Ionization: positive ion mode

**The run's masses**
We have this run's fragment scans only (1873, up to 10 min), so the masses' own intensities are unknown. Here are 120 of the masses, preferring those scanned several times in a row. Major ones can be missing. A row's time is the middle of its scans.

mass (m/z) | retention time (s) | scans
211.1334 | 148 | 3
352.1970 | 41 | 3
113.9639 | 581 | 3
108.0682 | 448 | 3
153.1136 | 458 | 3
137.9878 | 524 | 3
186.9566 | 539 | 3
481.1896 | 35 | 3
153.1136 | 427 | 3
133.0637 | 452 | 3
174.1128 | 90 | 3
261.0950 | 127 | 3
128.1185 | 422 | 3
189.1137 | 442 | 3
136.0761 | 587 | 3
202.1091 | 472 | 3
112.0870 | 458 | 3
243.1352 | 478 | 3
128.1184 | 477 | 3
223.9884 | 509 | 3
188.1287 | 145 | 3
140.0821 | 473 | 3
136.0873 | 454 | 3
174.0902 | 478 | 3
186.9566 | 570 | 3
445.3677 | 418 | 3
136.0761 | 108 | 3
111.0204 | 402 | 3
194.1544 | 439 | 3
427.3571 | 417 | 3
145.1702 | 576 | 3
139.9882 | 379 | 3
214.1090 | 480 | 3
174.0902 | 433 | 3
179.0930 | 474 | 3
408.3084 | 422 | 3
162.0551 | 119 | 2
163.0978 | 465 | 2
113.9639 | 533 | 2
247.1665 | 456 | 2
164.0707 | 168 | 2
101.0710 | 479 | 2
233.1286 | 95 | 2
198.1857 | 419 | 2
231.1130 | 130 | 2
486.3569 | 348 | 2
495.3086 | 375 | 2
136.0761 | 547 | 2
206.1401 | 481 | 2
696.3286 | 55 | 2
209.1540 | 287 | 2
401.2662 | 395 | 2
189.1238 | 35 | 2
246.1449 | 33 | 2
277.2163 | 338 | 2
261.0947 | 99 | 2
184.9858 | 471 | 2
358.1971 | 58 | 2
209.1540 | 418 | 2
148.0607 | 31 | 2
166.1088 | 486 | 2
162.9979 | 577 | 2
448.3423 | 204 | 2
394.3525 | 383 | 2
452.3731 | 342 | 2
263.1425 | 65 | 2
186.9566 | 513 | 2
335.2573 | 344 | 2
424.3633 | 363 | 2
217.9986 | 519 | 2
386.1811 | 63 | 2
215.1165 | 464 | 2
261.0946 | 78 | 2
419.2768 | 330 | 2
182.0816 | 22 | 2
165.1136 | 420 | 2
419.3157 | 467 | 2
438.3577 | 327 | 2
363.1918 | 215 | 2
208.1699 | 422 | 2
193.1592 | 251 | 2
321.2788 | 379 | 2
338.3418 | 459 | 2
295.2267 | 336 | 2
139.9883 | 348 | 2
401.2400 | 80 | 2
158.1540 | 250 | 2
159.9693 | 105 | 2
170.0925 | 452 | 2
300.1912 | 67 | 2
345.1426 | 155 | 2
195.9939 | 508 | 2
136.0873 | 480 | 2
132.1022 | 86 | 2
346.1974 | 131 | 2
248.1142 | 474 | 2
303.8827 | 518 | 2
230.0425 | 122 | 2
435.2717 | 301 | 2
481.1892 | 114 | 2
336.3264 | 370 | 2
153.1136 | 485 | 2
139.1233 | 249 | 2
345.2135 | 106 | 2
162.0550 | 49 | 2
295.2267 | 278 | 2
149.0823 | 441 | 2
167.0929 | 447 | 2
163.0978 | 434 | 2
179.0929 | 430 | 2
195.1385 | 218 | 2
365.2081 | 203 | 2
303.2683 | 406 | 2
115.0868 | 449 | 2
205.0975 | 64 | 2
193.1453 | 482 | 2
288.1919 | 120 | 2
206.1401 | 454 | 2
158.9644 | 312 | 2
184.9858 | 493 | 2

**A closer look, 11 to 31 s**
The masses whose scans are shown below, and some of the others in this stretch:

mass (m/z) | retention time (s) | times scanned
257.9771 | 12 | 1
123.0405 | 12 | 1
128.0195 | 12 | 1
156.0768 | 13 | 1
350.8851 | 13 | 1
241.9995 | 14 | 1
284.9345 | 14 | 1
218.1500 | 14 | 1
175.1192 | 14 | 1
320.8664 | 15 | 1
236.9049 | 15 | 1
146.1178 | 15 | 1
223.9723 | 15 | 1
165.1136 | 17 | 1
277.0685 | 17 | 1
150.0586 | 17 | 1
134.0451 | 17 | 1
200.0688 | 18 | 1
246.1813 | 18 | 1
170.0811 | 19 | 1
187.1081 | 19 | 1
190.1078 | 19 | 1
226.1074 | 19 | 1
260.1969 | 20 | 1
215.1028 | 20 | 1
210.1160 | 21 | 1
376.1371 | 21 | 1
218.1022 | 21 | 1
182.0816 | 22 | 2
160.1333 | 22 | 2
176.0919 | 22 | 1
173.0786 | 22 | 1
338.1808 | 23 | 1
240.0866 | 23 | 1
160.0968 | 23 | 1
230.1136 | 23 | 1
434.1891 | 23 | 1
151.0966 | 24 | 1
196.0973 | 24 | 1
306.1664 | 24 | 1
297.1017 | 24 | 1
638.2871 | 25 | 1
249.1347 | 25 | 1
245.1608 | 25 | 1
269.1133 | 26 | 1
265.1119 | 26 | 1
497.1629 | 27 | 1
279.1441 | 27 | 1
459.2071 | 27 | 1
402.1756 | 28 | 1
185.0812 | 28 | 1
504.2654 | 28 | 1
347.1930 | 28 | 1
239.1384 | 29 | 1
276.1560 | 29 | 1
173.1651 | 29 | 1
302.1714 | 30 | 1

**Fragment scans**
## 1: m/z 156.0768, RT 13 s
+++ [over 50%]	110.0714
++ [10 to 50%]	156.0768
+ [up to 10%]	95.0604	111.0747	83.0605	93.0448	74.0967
The ion is C6H10N3O2+. (p = 1.00).
Peaks:
95.0604 C5H7N2+
110.0714 C5H8N3+
156.0768 precursor

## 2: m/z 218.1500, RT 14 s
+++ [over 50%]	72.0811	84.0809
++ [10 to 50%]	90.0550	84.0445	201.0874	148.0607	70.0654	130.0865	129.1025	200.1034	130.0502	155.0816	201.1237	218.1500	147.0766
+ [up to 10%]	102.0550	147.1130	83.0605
The ion is C9H20N3O3+. (p = 1.00). Class: Carboxylic acids and derivatives.
Peaks:
70.0654 C4H8N+
72.0811 C4H10N+
83.0605 C4H7N2+
84.0445 C4H6NO+
84.0809 C5H10N+
90.0550 C3H8NO2+
102.0550 C4H8NO2+
129.1025 C6H13N2O+
130.0502 C5H8NO3+
130.0865 C6H12NO2+
147.0766 C5H11N2O3+
147.1130 C6H15N2O2+
155.0816 C7H11N2O2+
201.1237 C9H17N2O3+
218.1500 precursor

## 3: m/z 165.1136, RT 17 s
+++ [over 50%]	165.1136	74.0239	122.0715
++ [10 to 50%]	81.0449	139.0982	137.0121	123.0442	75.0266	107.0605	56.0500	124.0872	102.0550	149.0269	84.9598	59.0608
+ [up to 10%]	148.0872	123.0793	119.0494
Ion C8H13N4+, likely [M+H]+ of C8H12N4; structure open. (p = 0.84). Class: Diazinanes.
Peaks:
56.0500 C3H6N+
59.0608 C2H7N2+
81.0449 C4H5N2+
107.0605 C6H7N2+
122.0715 C6H8N3+
124.0872 C6H10N3+
139.0982 C6H11N4+
148.0872 C8H10N3+
165.1136 precursor
Structure candidates for C8H12N4 [M+H]+, most likely first:
0.46 Pyrimidinylpiperazine, c1cnc(N2CCNCC2)nc1
0.03 CC=NNc1ccc(N)cc1N (in silico)
0.51 something else

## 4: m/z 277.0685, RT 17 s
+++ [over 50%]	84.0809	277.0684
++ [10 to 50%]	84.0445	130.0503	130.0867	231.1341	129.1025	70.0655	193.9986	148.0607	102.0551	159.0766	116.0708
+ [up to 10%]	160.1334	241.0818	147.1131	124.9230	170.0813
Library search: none. No formula scored well. Fragments with one fitting formula: 170.0813 C8H12NO3+, 159.0766 C6H11N2O3+, 148.0607 C5H10NO4+, 130.0867 C6H12NO2+, 130.0503 C5H8NO3+, 129.1025 C6H13N2O+, 116.0708 C5H10NO2+, 102.0551 C4H8NO2+, 84.0809 C5H10N+, 84.0445 C4H6NO+, 70.0655 C4H8N+.

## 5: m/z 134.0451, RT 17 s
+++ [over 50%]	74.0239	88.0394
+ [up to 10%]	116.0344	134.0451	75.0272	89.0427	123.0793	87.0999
Aspartic acid, C4H7NO4, [M+H]+, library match (level 2). SMILES NC(CC(=O)O)C(=O)O. Class: Carboxylic acids and derivatives.
Peaks:
74.0239 C2H4NO2+
88.0394 C3H6NO2+
116.0344 C4H6NO3+
134.0451 precursor

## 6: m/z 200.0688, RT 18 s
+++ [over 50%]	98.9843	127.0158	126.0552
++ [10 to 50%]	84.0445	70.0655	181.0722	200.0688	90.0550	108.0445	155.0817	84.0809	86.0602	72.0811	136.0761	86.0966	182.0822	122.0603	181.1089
Best ion formula, uncertain: C7H15KNO3+. This ion alone may not settle the call. (p = 0.52).
Peaks:
70.0655 C4H8N+
72.0811 C4H10N+
84.0445 C4H6NO+
84.0809 C5H10N+
86.0602 C4H8NO+
86.0966 C5H12N+
90.0550 C3H8NO2+
98.9843 C2H4KO2+
127.0158 C4H8KO2+
200.0688 precursor

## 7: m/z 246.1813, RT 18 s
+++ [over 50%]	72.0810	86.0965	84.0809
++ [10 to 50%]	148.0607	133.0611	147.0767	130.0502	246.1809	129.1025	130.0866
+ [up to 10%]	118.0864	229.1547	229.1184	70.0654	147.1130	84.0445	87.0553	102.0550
Ion C11H24N3O3+, likely [M+H]+ of C11H23N3O3; structure open. (p = 0.94). Class: Carboxylic acids and derivatives.
Peaks:
70.0654 C4H8N+
72.0810 C4H10N+
84.0445 C4H6NO+
84.0809 C5H10N+
86.0965 C5H12N+
87.0553 C3H7N2O+
102.0550 C4H8NO2+
118.0864 C5H12NO2+
129.1025 C6H13N2O+
130.0502 C5H8NO3+
130.0866 C6H12NO2+
133.0611 C4H9N2O3+
147.0767 C5H11N2O3+
147.1130 C6H15N2O2+
229.1547 C11H21N2O3+
246.1809 precursor
Structure candidates for C11H23N3O3 [M+H]+, most likely first:
0.06 Lysylvaline, CC(C)C(NC(=O)C(N)CCCCN)C(=O)O
0.05 Valyllysine, CC(C)C(N)C(=O)NC(CCCCN)C(=O)O
0.89 something else

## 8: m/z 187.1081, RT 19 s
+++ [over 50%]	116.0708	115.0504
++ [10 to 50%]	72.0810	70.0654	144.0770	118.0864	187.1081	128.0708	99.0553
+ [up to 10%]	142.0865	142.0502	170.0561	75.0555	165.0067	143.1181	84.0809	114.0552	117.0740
Ion C8H15N2O3+, likely [M+H]+ of C8H14N2O3; structure open. (p = 0.95). Class: Carboxylic acids and derivatives.
Peaks:
70.0654 C4H8N+
72.0810 C4H10N+
75.0555 C2H7N2O+
84.0809 C5H10N+
99.0553 C4H7N2O+
114.0552 C5H8NO2+
115.0504 C4H7N2O2+
116.0708 C5H10NO2+
118.0864 C5H12NO2+
128.0708 C6H10NO2+
142.0502 C6H8NO3+
142.0865 C7H12NO2+
143.1181 C7H15N2O+
187.1081 precursor
Structure candidates for C8H14N2O3 [M+H]+, most likely first:
0.47 Alanyl-proline, CC(N)C(=O)N1CCCC1C(=O)O
0.04 1-[2-(methylamino)acetyl]pyrrolidine-2-carboxylic acid, CNCC(=O)N1CCCC1C(=O)O
0.49 something else

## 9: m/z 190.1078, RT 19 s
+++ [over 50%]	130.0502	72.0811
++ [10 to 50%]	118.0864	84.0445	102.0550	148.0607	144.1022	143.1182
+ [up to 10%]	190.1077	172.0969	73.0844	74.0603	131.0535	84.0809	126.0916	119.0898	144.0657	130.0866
The ion is C8H16NO4+. (p = 1.00). Class: Carboxylic acids and derivatives.
Peaks:
72.0811 C4H10N+
74.0603 C3H8NO+
84.0445 C4H6NO+
84.0809 C5H10N+
102.0550 C4H8NO2+
118.0864 C5H12NO2+
126.0916 C7H12NO+
130.0502 C5H8NO3+
144.1022 C7H14NO2+
148.0607 C5H10NO4+
172.0969 C8H14NO3+
190.1077 precursor

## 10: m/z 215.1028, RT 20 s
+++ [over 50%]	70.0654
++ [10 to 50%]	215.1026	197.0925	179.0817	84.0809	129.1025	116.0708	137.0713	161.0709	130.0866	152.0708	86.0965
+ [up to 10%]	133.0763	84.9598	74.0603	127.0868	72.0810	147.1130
The ion is C9H15N2O4+. (p = 1.00).
Peaks:
70.0654 C4H8N+
72.0810 C4H10N+
74.0603 C3H8NO+
84.0809 C5H10N+
86.0965 C5H12N+
116.0708 C5H10NO2+
127.0868 C6H11N2O+
129.1025 C6H13N2O+
130.0866 C6H12NO2+
133.0763 C8H9N2+
137.0713 C7H9N2O+
152.0708 C8H10NO2+
161.0709 C9H9N2O+
179.0817 C9H11N2O2+
197.0925 C9H13N2O3+
215.1026 precursor

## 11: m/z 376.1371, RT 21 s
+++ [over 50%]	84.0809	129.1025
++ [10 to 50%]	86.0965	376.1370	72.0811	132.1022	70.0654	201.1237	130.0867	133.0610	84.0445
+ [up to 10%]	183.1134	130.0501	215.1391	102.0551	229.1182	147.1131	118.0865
Ion C14H27KNO8+, likely [M+K]+ of C14H27NO8; structure open. This ion alone may not settle the call. (p = 0.87).
Peaks:
70.0654 C4H8N+
72.0811 C4H10N+
84.0445 C4H6NO+
84.0809 C5H10N+
86.0965 C5H12N+
102.0551 C4H8NO2+
118.0865 C5H12NO2+
130.0501 C5H8NO3+
130.0867 C6H12NO2+
132.1022 C6H14NO2+
376.1370 precursor

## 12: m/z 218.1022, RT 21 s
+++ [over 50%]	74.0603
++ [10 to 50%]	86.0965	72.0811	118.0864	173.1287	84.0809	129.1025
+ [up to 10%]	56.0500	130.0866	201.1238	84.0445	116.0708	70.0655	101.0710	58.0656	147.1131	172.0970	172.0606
Ion C9H16NO5+, likely [M+H]+ of C9H15NO5; structure open. (p = 0.92). Class: Carboxylic acids and derivatives.
Peaks:
56.0500 C3H6N+
70.0655 C4H8N+
72.0811 C4H10N+
74.0603 C3H8NO+
84.0445 C4H6NO+
84.0809 C5H10N+
86.0965 C5H12N+
116.0708 C5H10NO2+
118.0864 C5H12NO2+
130.0866 C6H12NO2+

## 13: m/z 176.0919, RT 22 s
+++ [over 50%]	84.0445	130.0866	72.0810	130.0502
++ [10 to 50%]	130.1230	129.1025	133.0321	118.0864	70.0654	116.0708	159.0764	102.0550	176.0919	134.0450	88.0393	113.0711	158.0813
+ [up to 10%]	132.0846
Ion C7H14NO4+, likely [M+H]+ of C7H13NO4; structure open. (p = 0.97).
Peaks:
70.0654 C4H8N+
72.0810 C4H10N+
84.0445 C4H6NO+
88.0393 C3H6NO2+
102.0550 C4H8NO2+
116.0708 C5H10NO2+
118.0864 C5H12NO2+
130.0502 C5H8NO3+
130.0866 C6H12NO2+
134.0450 C4H8NO4+
158.0813 C7H12NO3+
176.0919 precursor
Structure candidates for C7H13NO4 [M+H]+, most likely first:
0.48 Poly(gamma-ethyl L-glutamate), CCOC(=O)CCC(N)C(=O)O
0.52 something else

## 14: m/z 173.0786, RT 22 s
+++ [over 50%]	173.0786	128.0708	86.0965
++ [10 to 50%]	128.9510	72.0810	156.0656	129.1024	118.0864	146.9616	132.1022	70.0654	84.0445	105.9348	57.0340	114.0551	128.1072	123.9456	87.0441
Likely inorganic or metal-containing ion. This scan alone may not settle the call. (p = 0.78)

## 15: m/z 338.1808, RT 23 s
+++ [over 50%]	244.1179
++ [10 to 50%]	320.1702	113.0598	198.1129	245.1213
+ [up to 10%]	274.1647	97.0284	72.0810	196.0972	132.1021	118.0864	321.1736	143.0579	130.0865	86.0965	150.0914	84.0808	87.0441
Comes out with scan 11, and the two masses fit one molecule, C14H27NO8, as [M+K]+ there and [M+H]+ here. So this ion is probably C14H28NO8+.
Peaks:
72.0810 C4H10N+
86.0965 C5H12N+
97.0284 C5H5O2+
113.0598 C6H9O2+
118.0864 C5H12NO2+
130.0865 C6H12NO2+
132.1021 C6H14NO2+
244.1179 C11H18NO5+
274.1647 C13H24NO5+
320.1702 C14H26NO7+

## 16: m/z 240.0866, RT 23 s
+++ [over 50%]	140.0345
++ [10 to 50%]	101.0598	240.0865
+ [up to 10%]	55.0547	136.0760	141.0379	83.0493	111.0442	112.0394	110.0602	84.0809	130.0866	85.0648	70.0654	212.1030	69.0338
Ion C11H14NO5+, likely [M+H]+ of C11H13NO5; structure open. (p = 0.98). Class: Pyridines and derivatives.
Peaks:
55.0547 C4H7+
83.0493 C5H7O+
101.0598 C5H9O2+
111.0442 C6H7O2+
112.0394 C5H6NO2+
136.0760 C8H10NO+
140.0345 C6H6NO3+
240.0865 precursor

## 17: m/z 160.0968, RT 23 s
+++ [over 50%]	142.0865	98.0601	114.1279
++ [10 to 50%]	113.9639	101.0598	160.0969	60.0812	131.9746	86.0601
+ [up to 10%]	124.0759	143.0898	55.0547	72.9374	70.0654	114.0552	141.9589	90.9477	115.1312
Ion C7H14NO3+, likely [M+H]+ of C7H13NO3; structure open. (p = 0.94).
Peaks:
55.0547 C4H7+
60.0812 C3H10N+
70.0654 C4H8N+
86.0601 C4H8NO+
98.0601 C5H8NO+
101.0598 C5H9O2+
114.0552 C5H8NO2+
124.0759 C7H10NO+
142.0865 C7H12NO2+
160.0969 precursor
Structure candidates for C7H13NO3 [M+H]+, most likely first:
0.12 1-(2,3-dihydroxypropyl)pyrrolidin-2-one, O=C1CCCN1CC(O)CO (in silico)
0.88 something else

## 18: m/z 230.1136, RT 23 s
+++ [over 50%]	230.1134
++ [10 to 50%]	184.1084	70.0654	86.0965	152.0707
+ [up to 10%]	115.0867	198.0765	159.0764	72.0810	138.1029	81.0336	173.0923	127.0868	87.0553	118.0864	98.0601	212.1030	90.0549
Ion C9H16N3O4+, likely [M+H]+ of C9H15N3O4; structure open. (p = 0.94).
Peaks:
70.0654 C4H8N+
72.0810 C4H10N+
81.0336 C5H5O+
86.0965 C5H12N+
87.0553 C3H7N2O+
90.0549 C3H8NO2+
98.0601 C5H8NO+
115.0867 C5H11N2O+
118.0864 C5H12NO2+
127.0868 C6H11N2O+
138.1029 C7H12N3+
152.0707 C8H10NO2+
159.0764 C6H11N2O3+
173.0923 C7H13N2O3+
184.1084 C8H14N3O2+
212.1030 C9H14N3O3+
230.1134 precursor

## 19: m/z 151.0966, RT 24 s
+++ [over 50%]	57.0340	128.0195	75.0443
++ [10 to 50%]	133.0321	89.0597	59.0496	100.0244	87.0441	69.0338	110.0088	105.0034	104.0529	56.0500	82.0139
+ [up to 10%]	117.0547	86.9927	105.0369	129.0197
Ion C6H15O4+, likely [M+H]+ of C6H14O4; structure open. (p = 0.98).
Peaks:
57.0340 C3H5O+
59.0496 C3H7O+
69.0338 C4H5O+
75.0443 C3H7O2+
87.0441 C4H7O2+
89.0597 C4H9O2+
117.0547 C5H9O3+

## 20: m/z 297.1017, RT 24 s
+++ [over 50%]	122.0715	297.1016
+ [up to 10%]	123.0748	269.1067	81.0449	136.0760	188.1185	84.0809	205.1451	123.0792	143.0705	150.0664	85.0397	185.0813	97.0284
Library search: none. Formula candidates: C12H17N4O3S+ 0.64. Top candidate: [M+H]+ of C12H16N4O3S. If C12H17N4O3S+: fragments: 269.1067 C11H17N4O2S+, 122.0715 C6H8N3+, 81.0449 C4H5N2+.

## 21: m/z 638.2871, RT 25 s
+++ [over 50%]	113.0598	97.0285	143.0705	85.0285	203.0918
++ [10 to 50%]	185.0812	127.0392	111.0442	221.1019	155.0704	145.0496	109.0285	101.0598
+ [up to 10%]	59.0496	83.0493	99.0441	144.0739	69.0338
Ion C24H48NO18+, likely [M+NH4]+ of C24H44O18; structure open. (p = 0.87). Class: Organooxygen compounds.
Peaks:
59.0496 C3H7O+
69.0338 C4H5O+
83.0493 C5H7O+
85.0285 C4H5O2+
97.0285 C5H5O2+
99.0441 C5H7O2+
101.0598 C5H9O2+
109.0285 C6H5O2+
111.0442 C6H7O2+
113.0598 C6H9O2+
127.0392 C6H7O3+
143.0705 C7H11O3+
145.0496 C6H9O4+
155.0704 C8H11O3+
185.0812 C9H13O4+
203.0918 C9H15O5+
221.1019 C9H17O6+

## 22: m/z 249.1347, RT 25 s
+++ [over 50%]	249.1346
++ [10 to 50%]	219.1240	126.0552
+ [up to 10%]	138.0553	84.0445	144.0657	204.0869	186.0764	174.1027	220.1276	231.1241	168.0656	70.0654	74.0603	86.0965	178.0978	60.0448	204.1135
Best ion formula, uncertain: C12H17N4O2+. (p = 0.69).
Peaks:
60.0448 C2H6NO+
70.0654 C4H8N+
74.0603 C3H8NO+
84.0445 C4H6NO+
86.0965 C5H12N+
126.0552 C6H8NO2+
138.0553 C7H8NO2+
174.1027 C10H12N3+
178.0978 C9H12N3O+
204.1135 C11H14N3O+
219.1240 C11H15N4O+
231.1241 C12H15N4O+
249.1346 precursor

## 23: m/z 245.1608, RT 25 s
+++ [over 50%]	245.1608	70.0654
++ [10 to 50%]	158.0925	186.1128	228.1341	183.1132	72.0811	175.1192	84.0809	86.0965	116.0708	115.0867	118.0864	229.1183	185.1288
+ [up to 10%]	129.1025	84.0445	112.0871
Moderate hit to C4:0 N-Acyl Arginine, CCCC(=O)NC(CCCN=C(N)N)C(=O)O; C10H20N4O3 as [M+H]+. The formula is firmer than the structure.
Peaks:
70.0654 C4H8N+
72.0811 C4H10N+
112.0871 C5H10N3+
115.0867 C5H11N2O+
116.0708 C5H10NO2+
158.0925 C6H12N3O2+
175.1192 C6H15N4O2+
185.1288 C9H17N2O2+
186.1128 C9H16NO3+
228.1341 C10H18N3O3+
245.1608 precursor

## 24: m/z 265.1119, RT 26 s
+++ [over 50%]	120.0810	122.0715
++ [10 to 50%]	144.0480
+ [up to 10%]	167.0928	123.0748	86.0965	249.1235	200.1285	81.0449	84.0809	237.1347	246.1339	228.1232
The ion is C12H17N4OS+. (p = 1.00).
Peaks:
120.0810 C8H10N+
122.0715 C6H8N3+
144.0480 C6H10NOS+
167.0928 C7H11N4O+

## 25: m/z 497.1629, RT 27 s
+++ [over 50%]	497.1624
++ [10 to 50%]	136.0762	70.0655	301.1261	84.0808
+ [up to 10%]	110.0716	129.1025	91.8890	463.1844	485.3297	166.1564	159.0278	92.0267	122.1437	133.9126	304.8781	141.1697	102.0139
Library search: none. No formula scored well. Fragments with one fitting formula: 136.0762 C8H10NO+, 129.1025 C6H13N2O+, 110.0716 C5H8N3+, 84.0808 C5H10N+, 70.0655 C4H8N+.

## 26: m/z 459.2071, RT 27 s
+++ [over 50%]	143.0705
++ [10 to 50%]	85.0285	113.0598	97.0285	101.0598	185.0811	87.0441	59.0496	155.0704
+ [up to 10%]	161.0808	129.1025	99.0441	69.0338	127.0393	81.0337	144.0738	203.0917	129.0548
Best ion formula, uncertain: C18H35O13+. (p = 0.57).
Peaks:
59.0496 C3H7O+
69.0338 C4H5O+
81.0337 C5H5O+
85.0285 C4H5O2+
87.0441 C4H7O2+
97.0285 C5H5O2+
99.0441 C5H7O2+
101.0598 C5H9O2+
113.0598 C6H9O2+
127.0393 C6H7O3+
129.0548 C6H9O3+
143.0705 C7H11O3+
155.0704 C8H11O3+
161.0808 C7H13O4+
185.0811 C9H13O4+
203.0917 C9H15O5+

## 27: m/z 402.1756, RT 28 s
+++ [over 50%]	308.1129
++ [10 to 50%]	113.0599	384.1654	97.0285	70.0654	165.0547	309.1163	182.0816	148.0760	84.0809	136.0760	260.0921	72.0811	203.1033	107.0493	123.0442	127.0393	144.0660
The ion is C18H28NO9+. (p = 0.97). Class: Carboxylic acids and derivatives.
Peaks:
70.0654 C4H8N+
72.0811 C4H10N+
84.0809 C5H10N+
97.0285 C5H5O2+
107.0493 C7H7O+
113.0599 C6H9O2+
123.0442 C7H7O2+
127.0393 C6H7O3+
136.0760 C8H10NO+
144.0660 C6H10NO3+
148.0760 C9H10NO+
165.0547 C9H9O3+
182.0816 C9H12NO3+
308.1129 C15H18NO6+
384.1654 C18H26NO8+

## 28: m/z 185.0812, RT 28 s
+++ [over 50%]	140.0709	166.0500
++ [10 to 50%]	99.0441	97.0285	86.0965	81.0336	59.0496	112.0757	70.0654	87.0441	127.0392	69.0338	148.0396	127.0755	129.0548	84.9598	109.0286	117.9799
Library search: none. No formula scored well. Fragments with one fitting formula: 140.0709 C7H10NO2+, 129.0548 C6H9O3+, 127.0755 C7H11O2+, 127.0392 C6H7O3+, 112.0757 C6H10NO+, 109.0286 C6H5O2+, 99.0441 C5H7O2+, 97.0285 C5H5O2+, 87.0441 C4H7O2+, 81.0336 C5H5O+, 69.0338 C4H5O+, 59.0496 C3H7O+.

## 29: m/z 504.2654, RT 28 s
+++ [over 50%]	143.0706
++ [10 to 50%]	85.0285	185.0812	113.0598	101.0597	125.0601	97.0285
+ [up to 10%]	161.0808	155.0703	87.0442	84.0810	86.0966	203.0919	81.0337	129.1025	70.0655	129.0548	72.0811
Ion C20H42NO13+, likely [M+NH4]+ of C20H38O13; structure open. (p = 0.83).
Peaks:
81.0337 C5H5O+
85.0285 C4H5O2+
87.0442 C4H7O2+
97.0285 C5H5O2+
101.0597 C5H9O2+
113.0598 C6H9O2+
125.0601 C7H9O2+
129.0548 C6H9O3+
143.0706 C7H11O3+
155.0703 C8H11O3+
161.0808 C7H13O4+
185.0812 C9H13O4+
203.0919 C9H15O5+

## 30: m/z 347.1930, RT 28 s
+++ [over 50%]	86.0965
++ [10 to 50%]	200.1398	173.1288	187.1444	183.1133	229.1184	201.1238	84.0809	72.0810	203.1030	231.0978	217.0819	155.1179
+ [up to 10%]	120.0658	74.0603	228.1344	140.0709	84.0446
Ion C14H27N4O6+, likely [M+H]+ of C14H26N4O6; structure open. (p = 0.99).
Peaks:
72.0810 C4H10N+
74.0603 C3H8NO+
84.0446 C4H6NO+
84.0809 C5H10N+
86.0965 C5H12N+
120.0658 C4H10NO3+
140.0709 C7H10NO2+
155.1179 C8H15N2O+
173.1288 C8H17N2O2+
183.1133 C9H15N2O2+
187.1444 C9H19N2O2+
200.1398 C9H18N3O2+
201.1238 C9H17N2O3+
203.1030 C8H15N2O4+
217.0819 C8H13N2O5+
228.1344 C10H18N3O3+
229.1184 C10H17N2O4+
231.0978 C9H15N2O5+

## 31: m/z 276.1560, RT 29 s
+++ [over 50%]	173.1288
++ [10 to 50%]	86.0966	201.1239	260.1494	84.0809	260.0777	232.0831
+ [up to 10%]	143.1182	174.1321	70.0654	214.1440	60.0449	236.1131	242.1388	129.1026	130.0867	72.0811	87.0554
Ion C11H22N3O5+, likely [M+H]+ of C11H21N3O5; structure open. (p = 0.96).
Peaks:
60.0449 C2H6NO+
70.0654 C4H8N+
72.0811 C4H10N+
84.0809 C5H10N+
86.0966 C5H12N+
87.0554 C3H7N2O+
129.1026 C6H13N2O+
130.0867 C6H12NO2+
143.1182 C7H15N2O+
173.1288 C8H17N2O2+
201.1239 C9H17N2O3+

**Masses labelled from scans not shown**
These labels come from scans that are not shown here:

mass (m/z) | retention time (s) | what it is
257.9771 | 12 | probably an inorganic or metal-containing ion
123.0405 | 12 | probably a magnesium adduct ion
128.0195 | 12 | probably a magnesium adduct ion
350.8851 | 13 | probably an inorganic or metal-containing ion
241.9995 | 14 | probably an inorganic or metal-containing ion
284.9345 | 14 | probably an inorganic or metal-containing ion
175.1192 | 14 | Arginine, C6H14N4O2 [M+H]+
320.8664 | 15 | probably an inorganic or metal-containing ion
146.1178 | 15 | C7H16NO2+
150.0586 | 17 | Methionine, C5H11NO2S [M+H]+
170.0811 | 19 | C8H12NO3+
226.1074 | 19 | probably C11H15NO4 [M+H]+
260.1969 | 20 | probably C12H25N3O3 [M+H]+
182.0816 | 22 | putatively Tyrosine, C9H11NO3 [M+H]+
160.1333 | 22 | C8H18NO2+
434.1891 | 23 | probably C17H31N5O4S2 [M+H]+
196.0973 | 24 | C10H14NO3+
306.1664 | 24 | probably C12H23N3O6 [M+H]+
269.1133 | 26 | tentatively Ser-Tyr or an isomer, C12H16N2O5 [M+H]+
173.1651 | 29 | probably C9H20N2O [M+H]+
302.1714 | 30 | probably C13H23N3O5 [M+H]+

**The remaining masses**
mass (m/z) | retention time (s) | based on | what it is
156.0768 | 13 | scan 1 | C6H10N3O2+
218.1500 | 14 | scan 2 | C9H20N3O3+
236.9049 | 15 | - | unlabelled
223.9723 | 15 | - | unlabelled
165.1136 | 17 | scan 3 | probably C8H12N4 [M+H]+
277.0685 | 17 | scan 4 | unlabelled
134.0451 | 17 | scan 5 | putatively Aspartic acid, C4H7NO4 [M+H]+
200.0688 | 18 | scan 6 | tentatively C7H15KNO3+
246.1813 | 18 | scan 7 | probably C11H23N3O3 [M+H]+
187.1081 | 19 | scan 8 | probably C8H14N2O3 [M+H]+
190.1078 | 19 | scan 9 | C8H16NO4+
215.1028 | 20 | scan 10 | C9H15N2O4+
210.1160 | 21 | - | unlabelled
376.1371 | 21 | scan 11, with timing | probably [M+K]+ of the molecule that gives 338.1808 (C14H27NO8)
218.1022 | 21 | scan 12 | probably C9H15NO5 [M+H]+
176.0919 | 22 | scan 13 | probably C7H13NO4 [M+H]+
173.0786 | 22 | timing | probably [M+Na]+ of the molecule that gives 151.0966 (C6H14O4)
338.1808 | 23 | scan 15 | probably C14H27NO8 [M+H]+
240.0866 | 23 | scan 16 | probably C11H13NO5 [M+H]+
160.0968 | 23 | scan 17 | probably C7H13NO3 [M+H]+
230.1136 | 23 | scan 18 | probably C9H15N3O4 [M+H]+
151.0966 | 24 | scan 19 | probably C6H14O4 [M+H]+
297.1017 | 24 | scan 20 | unlabelled
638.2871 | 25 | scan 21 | probably C24H44O18 [M+NH4]+
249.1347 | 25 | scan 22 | tentatively C12H17N4O2+
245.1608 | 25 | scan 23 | tentatively C4:0 N-Acyl Arginine or an isomer, C10H20N4O3 [M+H]+
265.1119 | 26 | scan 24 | C12H17N4OS+
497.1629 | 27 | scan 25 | unlabelled
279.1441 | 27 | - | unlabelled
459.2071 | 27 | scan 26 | tentatively C18H35O13+
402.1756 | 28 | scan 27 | C18H28NO9+
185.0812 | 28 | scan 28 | unlabelled
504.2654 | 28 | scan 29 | probably C20H38O13 [M+NH4]+
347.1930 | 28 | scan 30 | probably C14H26N4O6 [M+H]+
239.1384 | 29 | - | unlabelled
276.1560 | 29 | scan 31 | probably C11H21N3O5 [M+H]+

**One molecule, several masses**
- At 23 s, 2 masses probably come from one molecule, C14H27NO8: 338.1808 [M+H]+ and 376.1371 [M+K]+.
- At 24 s, 2 masses probably come from one molecule, C6H14O4: 151.0966 [M+H]+ and 173.0786 [M+Na]+.